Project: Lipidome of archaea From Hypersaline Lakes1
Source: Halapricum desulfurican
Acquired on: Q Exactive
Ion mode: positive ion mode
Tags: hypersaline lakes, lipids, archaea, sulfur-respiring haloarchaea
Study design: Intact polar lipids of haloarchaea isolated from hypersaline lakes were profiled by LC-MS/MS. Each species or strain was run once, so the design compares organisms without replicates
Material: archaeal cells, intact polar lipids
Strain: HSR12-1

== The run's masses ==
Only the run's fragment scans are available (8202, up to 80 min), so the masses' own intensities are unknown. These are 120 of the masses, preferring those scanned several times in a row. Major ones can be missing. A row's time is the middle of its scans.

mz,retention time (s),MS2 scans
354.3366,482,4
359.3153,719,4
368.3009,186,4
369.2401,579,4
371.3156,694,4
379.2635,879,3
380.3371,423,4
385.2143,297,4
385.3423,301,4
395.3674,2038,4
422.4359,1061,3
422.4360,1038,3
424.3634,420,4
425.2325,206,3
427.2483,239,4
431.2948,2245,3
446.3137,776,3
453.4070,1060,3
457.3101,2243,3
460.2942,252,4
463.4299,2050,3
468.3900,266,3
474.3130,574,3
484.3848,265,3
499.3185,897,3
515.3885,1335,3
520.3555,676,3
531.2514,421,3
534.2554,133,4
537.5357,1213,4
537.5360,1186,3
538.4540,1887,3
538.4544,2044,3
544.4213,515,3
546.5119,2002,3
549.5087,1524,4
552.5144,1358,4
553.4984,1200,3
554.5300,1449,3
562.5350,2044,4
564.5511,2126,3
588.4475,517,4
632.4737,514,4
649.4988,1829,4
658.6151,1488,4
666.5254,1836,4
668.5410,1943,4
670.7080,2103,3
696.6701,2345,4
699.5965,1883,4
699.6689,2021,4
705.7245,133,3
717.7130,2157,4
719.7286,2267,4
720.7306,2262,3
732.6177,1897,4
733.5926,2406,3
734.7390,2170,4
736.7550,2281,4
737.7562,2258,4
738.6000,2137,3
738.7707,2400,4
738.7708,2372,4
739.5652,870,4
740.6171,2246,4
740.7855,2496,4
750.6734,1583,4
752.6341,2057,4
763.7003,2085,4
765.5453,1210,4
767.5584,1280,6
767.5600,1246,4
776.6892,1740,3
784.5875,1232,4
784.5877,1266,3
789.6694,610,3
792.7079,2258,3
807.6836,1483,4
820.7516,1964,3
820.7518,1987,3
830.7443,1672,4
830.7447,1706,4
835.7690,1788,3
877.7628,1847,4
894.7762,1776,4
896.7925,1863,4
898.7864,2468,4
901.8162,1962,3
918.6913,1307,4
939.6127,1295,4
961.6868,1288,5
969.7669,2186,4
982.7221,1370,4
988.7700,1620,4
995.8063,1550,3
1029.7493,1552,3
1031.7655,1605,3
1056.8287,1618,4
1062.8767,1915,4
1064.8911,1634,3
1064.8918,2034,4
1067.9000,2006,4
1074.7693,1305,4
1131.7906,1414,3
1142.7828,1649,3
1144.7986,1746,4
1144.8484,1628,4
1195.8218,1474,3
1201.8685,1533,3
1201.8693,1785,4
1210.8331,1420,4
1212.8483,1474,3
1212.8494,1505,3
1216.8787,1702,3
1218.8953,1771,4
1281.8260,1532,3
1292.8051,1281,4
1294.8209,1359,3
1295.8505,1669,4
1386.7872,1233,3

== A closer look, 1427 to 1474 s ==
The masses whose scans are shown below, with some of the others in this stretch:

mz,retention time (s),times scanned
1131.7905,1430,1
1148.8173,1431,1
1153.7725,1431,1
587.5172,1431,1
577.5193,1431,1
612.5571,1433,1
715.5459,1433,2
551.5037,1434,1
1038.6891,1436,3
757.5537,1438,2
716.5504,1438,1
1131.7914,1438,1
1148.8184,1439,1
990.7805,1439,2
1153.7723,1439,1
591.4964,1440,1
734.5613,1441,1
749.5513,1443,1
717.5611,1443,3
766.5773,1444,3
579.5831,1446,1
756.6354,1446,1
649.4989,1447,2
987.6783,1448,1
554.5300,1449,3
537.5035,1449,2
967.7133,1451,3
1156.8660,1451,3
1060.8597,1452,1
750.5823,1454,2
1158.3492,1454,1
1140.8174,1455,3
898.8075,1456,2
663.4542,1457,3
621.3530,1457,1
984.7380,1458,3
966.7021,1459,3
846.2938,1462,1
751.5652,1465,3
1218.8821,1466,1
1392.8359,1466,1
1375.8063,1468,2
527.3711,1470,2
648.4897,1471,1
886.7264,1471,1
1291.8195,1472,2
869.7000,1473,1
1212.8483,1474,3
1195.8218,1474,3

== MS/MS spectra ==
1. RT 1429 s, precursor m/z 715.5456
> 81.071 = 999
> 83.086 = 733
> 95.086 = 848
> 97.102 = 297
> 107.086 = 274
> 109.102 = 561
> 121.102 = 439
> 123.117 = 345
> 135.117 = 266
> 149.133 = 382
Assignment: Tentative composition C51H71O2+.
Peak formulas, by exact mass: m/z 81.071 C6H9+ | m/z 83.086 C6H11+ | m/z 95.086 C7H11+ | m/z 97.102 C7H13+ | m/z 107.086 C8H11+ | m/z 109.102 C8H13+ | m/z 121.102 C9H13+ | m/z 123.117 C9H15+ | m/z 135.117 C10H15+ | m/z 149.133 C11H17+

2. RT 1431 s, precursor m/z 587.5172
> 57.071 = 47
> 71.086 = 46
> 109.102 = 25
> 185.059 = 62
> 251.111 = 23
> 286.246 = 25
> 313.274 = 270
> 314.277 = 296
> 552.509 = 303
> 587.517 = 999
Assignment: By mass alone: 109.102 C8H13+, 71.086 C5H11+. No confident formula. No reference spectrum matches.

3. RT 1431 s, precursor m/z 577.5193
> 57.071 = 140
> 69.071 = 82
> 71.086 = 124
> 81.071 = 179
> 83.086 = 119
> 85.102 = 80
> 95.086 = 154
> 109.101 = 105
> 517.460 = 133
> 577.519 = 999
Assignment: The ion is C37H69O4+. Likely class: Glycerolipids.
Peak formulas, by exact mass: m/z 57.071 C4H9+ | m/z 69.071 C5H9+ | m/z 71.086 C5H11+ | m/z 81.071 C6H9+ | m/z 83.086 C6H11+ | m/z 85.102 C6H13+ | m/z 95.086 C7H11+ | m/z 109.101 C8H13+ | m/z 577.519 C37H69O4+ precursor

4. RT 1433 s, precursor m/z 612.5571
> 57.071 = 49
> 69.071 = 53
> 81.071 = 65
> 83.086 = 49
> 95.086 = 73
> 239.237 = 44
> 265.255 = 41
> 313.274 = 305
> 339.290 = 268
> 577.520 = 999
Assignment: DG 16:0_18:1, C37H70O5, [M+NH4]+; diacylglycerol by its class-specific fragments.
Peak formulas, by exact mass: m/z 57.071 C4H9+ | m/z 69.071 C5H9+ | m/z 81.071 C6H9+ | m/z 83.086 C6H11+ | m/z 95.086 C7H11+ | m/z 239.237 C16H31O+ | m/z 265.255 C18H33O+ | m/z 339.290 C21H39O3+ | m/z 577.520 C37H69O4+ (H2O + NH3 lost)

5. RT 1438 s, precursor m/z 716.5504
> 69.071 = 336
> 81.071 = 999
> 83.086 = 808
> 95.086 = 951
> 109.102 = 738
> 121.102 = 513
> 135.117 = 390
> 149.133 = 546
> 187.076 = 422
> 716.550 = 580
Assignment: By mass alone: 121.102 C9H13+, 109.102 C8H13+, 95.086 C7H11+, 83.086 C6H11+, 81.071 C6H9+. No confident formula. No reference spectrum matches.

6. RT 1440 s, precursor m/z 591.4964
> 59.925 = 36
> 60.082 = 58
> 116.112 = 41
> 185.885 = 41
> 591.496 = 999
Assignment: The ion is C35H68NaO5+. Another ion of the same compound would help confirm this.

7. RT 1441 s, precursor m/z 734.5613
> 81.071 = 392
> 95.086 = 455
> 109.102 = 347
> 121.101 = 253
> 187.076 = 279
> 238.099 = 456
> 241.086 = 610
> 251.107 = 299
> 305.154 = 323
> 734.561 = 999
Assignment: By mass alone: 121.101 C9H13+, 109.102 C8H13+, 95.086 C7H11+, 81.071 C6H9+. No confident formula. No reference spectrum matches.

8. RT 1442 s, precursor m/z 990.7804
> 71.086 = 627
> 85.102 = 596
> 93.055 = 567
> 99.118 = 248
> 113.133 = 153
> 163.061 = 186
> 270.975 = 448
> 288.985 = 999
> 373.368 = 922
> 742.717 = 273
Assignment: By mass alone: 163.061 C6H11O5+, 113.133 C8H17+, 99.118 C7H15+, 93.055 C3H9O3+, 85.102 C6H13+. Commonly read as 163.061 (hexose oxonium), though other structures fit. No confident formula. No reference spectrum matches.

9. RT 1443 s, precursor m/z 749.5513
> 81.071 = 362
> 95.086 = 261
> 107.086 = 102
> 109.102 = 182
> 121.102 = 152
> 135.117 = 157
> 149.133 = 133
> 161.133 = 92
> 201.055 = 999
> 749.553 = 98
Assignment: Tentative composition C51H73O4+. Another ion of the same compound would help confirm this.
Peak formulas, by exact mass: m/z 81.071 C6H9+ | m/z 95.086 C7H11+ | m/z 107.086 C8H11+ | m/z 109.102 C8H13+ | m/z 121.102 C9H13+ | m/z 135.117 C10H15+ | m/z 149.133 C11H17+ | m/z 161.133 C12H17+ | m/z 201.055 C12H9O3+ | m/z 749.553 C51H73O4+ precursor

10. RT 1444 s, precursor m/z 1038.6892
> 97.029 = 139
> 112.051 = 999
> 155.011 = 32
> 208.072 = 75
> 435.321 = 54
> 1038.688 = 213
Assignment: [M+H]+ of C52H101N3O13P2; a weak lead is CDP-2,3-bis-O-(phytanyl)-glycerol, CC(C)CCCC(C)CCCC(C)CCCC(C)CCOCC(COP(=O)(O)OP(=O)(O)OCC1OC(n2ccc(N)nc2=O)C(O)C1O)OCCC(C)CCCC(C)CCCC(C)CCCC(C)C or something close to it.
Chance of each structure for C52H101N3O13P2 [M+H]+: CDP-2,3-bis-O-(phytanyl)-glycerol, CC(C)CCCC(C)CCCC(C)CCCC(C)CCOCC(COP(=O)(O)OP(=O)(O)OCC1OC(n2ccc(N)nc2=O)C(O)C1O)OCCC(C)CCCC(C)CCCC(C)CCCC(C)C 0.30 | not listed 0.70
Peak formulas, by exact mass: m/z 97.029 C5H5O2+ | m/z 112.051 C4H6N3O+ | m/z 1038.688 C52H102N3O13P2+ precursor

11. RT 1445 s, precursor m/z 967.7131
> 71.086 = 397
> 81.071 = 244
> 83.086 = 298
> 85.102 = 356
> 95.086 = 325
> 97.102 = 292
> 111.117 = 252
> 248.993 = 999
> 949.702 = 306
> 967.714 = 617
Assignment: By mass alone: 111.117 C8H15+, 97.102 C7H13+, 95.086 C7H11+, 85.102 C6H13+, 83.086 C6H11+, 81.071 C6H9+. No confident formula. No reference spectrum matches.

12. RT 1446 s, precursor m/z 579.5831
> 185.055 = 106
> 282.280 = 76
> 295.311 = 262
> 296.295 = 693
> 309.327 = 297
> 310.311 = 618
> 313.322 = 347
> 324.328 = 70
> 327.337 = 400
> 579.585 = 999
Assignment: The ion is C37H75N2O2+.

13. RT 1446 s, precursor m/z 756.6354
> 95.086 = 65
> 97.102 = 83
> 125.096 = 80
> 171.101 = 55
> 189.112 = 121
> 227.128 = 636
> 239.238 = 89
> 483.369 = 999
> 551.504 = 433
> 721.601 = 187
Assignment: Tentative composition C44H86NO8+.
Peak formulas, by exact mass: m/z 95.086 C7H11+ | m/z 97.102 C7H13+ | m/z 125.096 C8H13O+ | m/z 171.101 C9H15O3+ | m/z 189.112 C9H17O4+ | m/z 227.128 C12H19O4+ | m/z 239.238 C16H31O+ | m/z 483.369 C28H51O6+ | m/z 551.504 C35H67O4+ | m/z 721.601 C44H81O7+ (H2O + NH3 lost)

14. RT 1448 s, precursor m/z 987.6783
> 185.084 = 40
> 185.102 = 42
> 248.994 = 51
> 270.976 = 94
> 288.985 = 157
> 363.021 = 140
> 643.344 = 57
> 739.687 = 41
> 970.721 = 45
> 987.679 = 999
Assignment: No confident formula. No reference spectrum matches.

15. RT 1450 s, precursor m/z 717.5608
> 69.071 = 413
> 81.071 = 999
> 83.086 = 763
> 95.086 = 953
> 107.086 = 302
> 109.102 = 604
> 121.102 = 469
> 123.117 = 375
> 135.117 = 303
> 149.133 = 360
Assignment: Ion C51H73O2+, likely [M+H]+ of C51H72O2; structure open.
Chance of each structure for C51H72O2 [M+H]+: MK-8, CC(C)=CCCC(C)=CCCC(C)=CCCC(C)=CCCC(C)=CCCC(C)=CCCC(C)=CCCC(C)=CCC1=C(C)C(=O)c2ccccc2C1=O 0.10 | CCC(C)=CCCC(C)=CCCC(C)=CCCC(C)=CCCC(C)=CCCC(C)=CCCC(C)=CCCC(C)=CCC1=CC(=O)c2ccccc2C1=O 0.10 | not listed 0.80
Peak formulas, by exact mass: m/z 69.071 C5H9+ | m/z 81.071 C6H9+ | m/z 83.086 C6H11+ | m/z 95.086 C7H11+ | m/z 107.086 C8H11+ | m/z 109.102 C8H13+ | m/z 121.102 C9H13+ | m/z 123.117 C9H15+ | m/z 135.117 C10H15+ | m/z 149.133 C11H17+

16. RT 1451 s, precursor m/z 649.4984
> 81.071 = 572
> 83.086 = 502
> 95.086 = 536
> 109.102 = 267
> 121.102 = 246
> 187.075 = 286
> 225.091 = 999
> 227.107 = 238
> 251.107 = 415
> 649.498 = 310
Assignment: [M+H]+ of C46H64O2; a weak lead is menaquinone-7, CC(C)=CCCC(C)=CCCC(C)=CCCC(C)=CCCC(C)=CCCC(C)=CCCC(C)=CCC1=C(C)C(=O)c2ccccc2C1=O or something close to it. Likely class: Prenol lipids.
Chance of each structure for C46H64O2 [M+H]+: menaquinone-7, CC(C)=CCCC(C)=CCCC(C)=CCCC(C)=CCCC(C)=CCCC(C)=CCCC(C)=CCC1=C(C)C(=O)c2ccccc2C1=O 0.22 | CC=C(CCC=C(C)CCC=C(C)CCC=C(C)CCC=C(C)CCC=C(C)CCC=C(C)C)CC1=C(C)C(=O)c2ccccc2C1=O 0.05 | CC(C)=CCCC(C)=CCCC(C)=CCCC(C)=CC(CC=C(C)CCC=C(C)CCC=C(C)C)C1=C(C)C(=O)c2ccccc2C1=O 0.05 | not listed 0.68
Peak formulas, by exact mass: m/z 81.071 C6H9+ | m/z 83.086 C6H11+ | m/z 95.086 C7H11+ | m/z 109.102 C8H13+ | m/z 121.102 C9H13+ | m/z 187.075 C12H11O2+ | m/z 225.091 C15H13O2+ | m/z 227.107 C15H15O2+ | m/z 251.107 C17H15O2+ | m/z 649.498 C46H65O2+ precursor

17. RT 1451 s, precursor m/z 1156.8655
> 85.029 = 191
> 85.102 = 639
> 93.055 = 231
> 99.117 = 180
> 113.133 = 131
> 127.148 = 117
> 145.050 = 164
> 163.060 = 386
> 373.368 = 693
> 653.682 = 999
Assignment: Ion C61H122NO18+, likely [M+NH4]+ of C61H118O18; structure open. Likely class: Prenol lipids.
Chance of each structure for C61H118O18 [M+NH4]+: CC(C)CCCC(C)CCCC(C)CCCC(C)CCOCC(COC1OC(CO)C(OC2OC(CO)C(OC3OC(CO)C(O)C(O)C3O)C(O)C2O)C(O)C1O)OCCC(C)CCCC(C)CCCC(C)CCCC(C)C 0.09 | CC(C)CCCC(C)CCCC(C)CCCC(C)CCOCC(COC1OC(CO)C(O)C(O)C1OC1OC(COC2OC(CO)C(O)C(O)C2O)C(O)C(O)C1O)OCCC(C)CCCC(C)CCCC(C)CCCC(C)C 0.09 | CC(C)CCCC(C)CCCC(C)CCCC(C)CCOCC(COC1OC(COC2OC(COC3OC(CO)C(O)C(O)C3O)C(O)C(O)C2O)C(O)C(O)C1O)OCCC(C)CCCC(C)CCCC(C)CCCC(C)C 0.09 | CC(C)CCCC(C)CCCC(C)CCCC(C)CCOCC(COCCC(C)CCCC(C)CCCC(C)CCCC(C)C)OC1OC(CO)C(OC2OC(CO)C(OC3OC(CO)C(O)C(O)C3O)C(O)C2O)C(O)C1O 0.04 | CC(C)CCCC(C)CCCC(C)CCCC(C)CCOCC(COCCC(C)CCCC(C)CCCC(C)CCCC(C)C)OC1OC(CO)C(OC2OC(CO)C(O)(C3OC(CO)C(O)C(O)C3O)C(O)C2O)C(O)C1O 0.04 | not listed 0.65
Peak formulas, by exact mass: m/z 85.029 C4H5O2+ | m/z 85.102 C6H13+ | m/z 93.055 C3H9O3+ | m/z 99.117 C7H15+ | m/z 113.133 C8H17+ | m/z 127.148 C9H19+ | m/z 145.050 C6H9O4+ | m/z 163.060 C6H11O5+

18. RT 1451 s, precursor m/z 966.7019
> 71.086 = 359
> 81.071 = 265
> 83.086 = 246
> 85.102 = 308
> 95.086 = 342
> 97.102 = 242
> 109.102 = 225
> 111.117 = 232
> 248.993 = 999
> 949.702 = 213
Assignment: By mass alone: 111.117 C8H15+, 109.102 C8H13+, 97.102 C7H13+, 95.086 C7H11+, 85.102 C6H13+, 83.086 C6H11+, 81.071 C6H9+. No confident formula. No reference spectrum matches.

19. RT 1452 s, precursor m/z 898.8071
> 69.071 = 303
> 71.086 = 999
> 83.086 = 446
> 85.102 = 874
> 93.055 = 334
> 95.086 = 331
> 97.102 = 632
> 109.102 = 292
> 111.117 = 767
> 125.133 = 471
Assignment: By mass alone: 125.133 C9H17+, 111.117 C8H15+, 109.102 C8H13+, 97.102 C7H13+, 95.086 C7H11+, 93.055 C3H9O3+, 85.102 C6H13+, 83.086 C6H11+, 71.086 C5H11+. No confident formula. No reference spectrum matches.

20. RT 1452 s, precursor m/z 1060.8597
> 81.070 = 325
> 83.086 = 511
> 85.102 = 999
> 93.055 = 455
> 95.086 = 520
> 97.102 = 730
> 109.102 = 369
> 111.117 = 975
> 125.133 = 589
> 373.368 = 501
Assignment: Tentative composition C60H118NO13+.
Peak formulas, by exact mass: m/z 81.070 C6H9+ | m/z 83.086 C6H11+ | m/z 85.102 C6H13+ | m/z 93.055 C3H9O3+ | m/z 95.086 C7H11+ | m/z 97.102 C7H13+ | m/z 109.102 C8H13+ | m/z 111.117 C8H15+ | m/z 125.133 C9H17+

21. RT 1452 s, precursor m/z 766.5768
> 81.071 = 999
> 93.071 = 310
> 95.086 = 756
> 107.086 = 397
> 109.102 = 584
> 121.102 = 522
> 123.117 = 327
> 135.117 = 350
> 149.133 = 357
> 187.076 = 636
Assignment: Ion C51H76NO4+, likely [M+NH4]+ of C51H72O4; structure open. Likely class: Prenol lipids.
Peak formulas, by exact mass: m/z 81.071 C6H9+ | m/z 93.071 C7H9+ | m/z 95.086 C7H11+ | m/z 107.086 C8H11+ | m/z 109.102 C8H13+ | m/z 121.102 C9H13+ | m/z 123.117 C9H15+ | m/z 135.117 C10H15+ | m/z 149.133 C11H17+ | m/z 187.076 C12H11O2+

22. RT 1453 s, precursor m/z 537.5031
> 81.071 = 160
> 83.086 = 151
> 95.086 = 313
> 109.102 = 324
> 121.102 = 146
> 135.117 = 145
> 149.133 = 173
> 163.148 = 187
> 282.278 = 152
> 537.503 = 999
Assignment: By mass alone: 121.102 C9H13+, 109.102 C8H13+, 95.086 C7H11+, 83.086 C6H11+, 81.071 C6H9+. No confident formula. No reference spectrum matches.

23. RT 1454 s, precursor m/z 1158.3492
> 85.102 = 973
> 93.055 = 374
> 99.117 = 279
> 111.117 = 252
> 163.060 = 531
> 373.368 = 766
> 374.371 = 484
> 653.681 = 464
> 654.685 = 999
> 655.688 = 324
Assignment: By mass alone: 111.117 C8H15+, 99.117 C7H15+, 93.055 C3H9O3+, 85.102 C6H13+. No confident formula. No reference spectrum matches.

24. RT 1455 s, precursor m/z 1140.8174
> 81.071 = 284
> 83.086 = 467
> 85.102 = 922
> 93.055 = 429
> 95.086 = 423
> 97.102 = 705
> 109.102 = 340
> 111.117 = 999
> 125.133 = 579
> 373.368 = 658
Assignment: By mass alone: 125.133 C9H17+, 111.117 C8H15+, 109.102 C8H13+, 97.102 C7H13+, 95.086 C7H11+, 93.055 C3H9O3+, 85.102 C6H13+, 83.086 C6H11+, 81.071 C6H9+. No confident formula. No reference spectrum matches.

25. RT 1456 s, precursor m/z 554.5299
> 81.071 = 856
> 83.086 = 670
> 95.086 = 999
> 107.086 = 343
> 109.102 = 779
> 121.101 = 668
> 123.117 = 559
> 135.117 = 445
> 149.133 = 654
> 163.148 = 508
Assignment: Ranked ion formulas (unconfirmed): C38H68NO+ 0.86. Top candidate: [M+H]+ of C38H67NO. If C38H68NO+: fragments: 163.148 C12H19+, 149.133 C11H17+, 135.117 C10H15+, 123.117 C9H15+, 121.101 C9H13+, 109.102 C8H13+, 107.086 C8H11+, 95.086 C7H11+, 83.086 C6H11+, 81.071 C6H9+. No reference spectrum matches.

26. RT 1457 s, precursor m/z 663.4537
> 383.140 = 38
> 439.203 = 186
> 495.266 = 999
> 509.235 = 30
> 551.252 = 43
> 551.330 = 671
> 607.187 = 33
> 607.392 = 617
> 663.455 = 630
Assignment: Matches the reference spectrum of Tris(2,4-di-tert-butylphenyl)phosphate. Formula C42H63O4P, ion [M+H]+, structure c1(C(C)(C)C)ccc(OP(=O)(Oc2ccc(C(C)(C)C)cc2C(C)(C)C)Oc2ccc(C(C)(C)C)cc2C(C)(C)C)c(C(C)(C)C)c1.
Peak formulas, by exact mass: m/z 551.330 C34H48O4P+ | m/z 607.392 C38H56O4P+ (C4H8 lost) | m/z 663.455 C42H64O4P+ precursor

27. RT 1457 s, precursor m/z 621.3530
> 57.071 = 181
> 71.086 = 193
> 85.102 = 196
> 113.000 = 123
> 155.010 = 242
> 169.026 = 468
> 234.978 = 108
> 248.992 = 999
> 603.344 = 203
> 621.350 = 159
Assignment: Ion C27H59O11P2+, likely [M+H]+ of C27H58O11P2; structure open.
Peak formulas, by exact mass: m/z 57.071 C4H9+ | m/z 71.086 C5H11+ | m/z 85.102 C6H13+ | m/z 113.000 CH6O4P+ | m/z 155.010 C3H8O5P+ | m/z 169.026 C4H10O5P+ | m/z 234.978 C3H9O8P2+ | m/z 603.344 C27H57O10P2+ (H2O lost) | m/z 621.350 C27H59O11P2+ precursor

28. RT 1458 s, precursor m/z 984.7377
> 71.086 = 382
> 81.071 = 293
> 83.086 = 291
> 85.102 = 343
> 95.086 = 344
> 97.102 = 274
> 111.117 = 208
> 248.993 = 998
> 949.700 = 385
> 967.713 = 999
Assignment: Precursor loses NH3 to 967.713. By mass alone: 111.117 C8H15+, 97.102 C7H13+, 95.086 C7H11+, 85.102 C6H13+, 83.086 C6H11+, 81.071 C6H9+, 71.086 C5H11+. No confident formula. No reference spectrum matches.

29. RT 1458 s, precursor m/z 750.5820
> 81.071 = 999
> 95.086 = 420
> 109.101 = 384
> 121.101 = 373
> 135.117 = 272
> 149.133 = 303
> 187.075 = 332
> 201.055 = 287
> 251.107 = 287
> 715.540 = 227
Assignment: Ion C51H76NO3+, likely [M+NH4]+ of C51H72O3; structure open. Likely class: Prenol lipids.
Peak formulas, by exact mass: m/z 81.071 C6H9+ | m/z 95.086 C7H11+ | m/z 109.101 C8H13+ | m/z 121.101 C9H13+ | m/z 135.117 C10H15+ | m/z 149.133 C11H17+ | m/z 201.055 C12H9O3+

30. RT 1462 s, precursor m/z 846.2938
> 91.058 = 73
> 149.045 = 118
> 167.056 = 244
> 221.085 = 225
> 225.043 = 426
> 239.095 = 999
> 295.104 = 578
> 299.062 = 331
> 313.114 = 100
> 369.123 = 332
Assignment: Reads as siloxane background ion.

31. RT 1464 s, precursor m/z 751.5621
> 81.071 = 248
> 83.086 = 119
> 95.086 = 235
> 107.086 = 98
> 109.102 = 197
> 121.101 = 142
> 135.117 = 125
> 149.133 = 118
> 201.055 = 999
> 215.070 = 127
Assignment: By mass alone: 149.133 C11H17+, 135.117 C10H15+, 121.101 C9H13+, 109.102 C8H13+, 107.086 C8H11+, 95.086 C7H11+, 81.071 C6H9+. No confident formula. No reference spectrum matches.

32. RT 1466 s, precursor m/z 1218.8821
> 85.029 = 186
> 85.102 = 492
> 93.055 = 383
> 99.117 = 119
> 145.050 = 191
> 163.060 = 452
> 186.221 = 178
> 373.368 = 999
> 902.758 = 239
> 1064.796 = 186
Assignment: By mass alone: 145.050 C6H9O4+, 99.117 C7H15+, 93.055 C3H9O3+, 85.102 C6H13+, 85.029 C4H5O2+. No confident formula. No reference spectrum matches.

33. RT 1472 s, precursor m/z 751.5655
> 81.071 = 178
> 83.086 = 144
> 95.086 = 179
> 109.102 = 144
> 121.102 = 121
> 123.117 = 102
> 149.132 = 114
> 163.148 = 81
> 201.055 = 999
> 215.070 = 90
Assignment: Tentative composition C51H75O4+. Another ion of the same compound would help confirm this.
Peak formulas, by exact mass: m/z 81.071 C6H9+ | m/z 83.086 C6H11+ | m/z 95.086 C7H11+ | m/z 109.102 C8H13+ | m/z 121.102 C9H13+ | m/z 123.117 C9H15+ | m/z 149.132 C11H17+ | m/z 163.148 C12H19+ | m/z 201.055 C12H9O3+ | m/z 215.070 C13H11O3+

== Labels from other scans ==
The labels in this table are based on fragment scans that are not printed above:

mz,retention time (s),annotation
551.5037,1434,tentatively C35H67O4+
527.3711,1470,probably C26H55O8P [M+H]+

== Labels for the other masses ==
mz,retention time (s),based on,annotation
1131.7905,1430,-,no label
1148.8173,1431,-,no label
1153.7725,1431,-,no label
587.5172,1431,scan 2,no label
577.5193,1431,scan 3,C37H69O4+
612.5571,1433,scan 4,"DG 16:0_18:1, C37H70O5 [M+NH4]+"
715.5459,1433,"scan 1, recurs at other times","tentatively C51H71O2+ (perhaps background, or a peak's tail)"
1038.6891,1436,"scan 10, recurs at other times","tentatively CDP-2,3-bis-O-(phytanyl)-glycerol or an isomer, C52H101N3O13P2 [M+H]+ (perhaps background, or a peak's tail)"
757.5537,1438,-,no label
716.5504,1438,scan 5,no label
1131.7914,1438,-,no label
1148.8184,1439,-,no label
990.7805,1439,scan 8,no label
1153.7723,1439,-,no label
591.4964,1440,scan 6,probably C35H68NaO5+
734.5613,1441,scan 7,no label
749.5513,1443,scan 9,tentatively C51H73O4+
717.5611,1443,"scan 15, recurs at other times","probably C51H72O2 [M+H]+ (perhaps background, or a peak's tail)"
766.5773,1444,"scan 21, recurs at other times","probably C51H72O4 [M+NH4]+ (perhaps background, or a peak's tail)"
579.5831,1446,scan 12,probably C37H75N2O2+
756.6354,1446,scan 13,tentatively C44H86NO8+
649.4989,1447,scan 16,"tentatively menaquinone-7 or an isomer, C46H64O2 [M+H]+"
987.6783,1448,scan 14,no label
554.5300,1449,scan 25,no label
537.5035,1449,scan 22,no label
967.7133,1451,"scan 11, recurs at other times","no label (perhaps background, or a peak's tail)"
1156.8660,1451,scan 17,probably C61H118O18 [M+NH4]+
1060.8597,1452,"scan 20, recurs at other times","tentatively C60H118NO13+ (perhaps background, or a peak's tail)"
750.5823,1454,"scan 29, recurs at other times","probably C51H72O3 [M+NH4]+ (perhaps background, or a peak's tail)"
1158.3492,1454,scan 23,no label
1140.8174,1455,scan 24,no label
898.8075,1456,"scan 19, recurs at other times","no label (perhaps background, or a peak's tail)"
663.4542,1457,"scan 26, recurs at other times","putatively Tris(2,4-di-tert-butylphenyl)phosphate, C42H63O4P [M+H]+, usually a lab contaminant (perhaps background, or a peak's tail)"
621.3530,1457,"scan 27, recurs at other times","probably C27H58O11P2 [M+H]+ (perhaps background, or a peak's tail)"
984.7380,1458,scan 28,no label
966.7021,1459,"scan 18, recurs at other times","no label (perhaps background, or a peak's tail)"
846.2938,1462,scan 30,probably a siloxane background ion
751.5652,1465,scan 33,tentatively C51H75O4+
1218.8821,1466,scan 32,no label
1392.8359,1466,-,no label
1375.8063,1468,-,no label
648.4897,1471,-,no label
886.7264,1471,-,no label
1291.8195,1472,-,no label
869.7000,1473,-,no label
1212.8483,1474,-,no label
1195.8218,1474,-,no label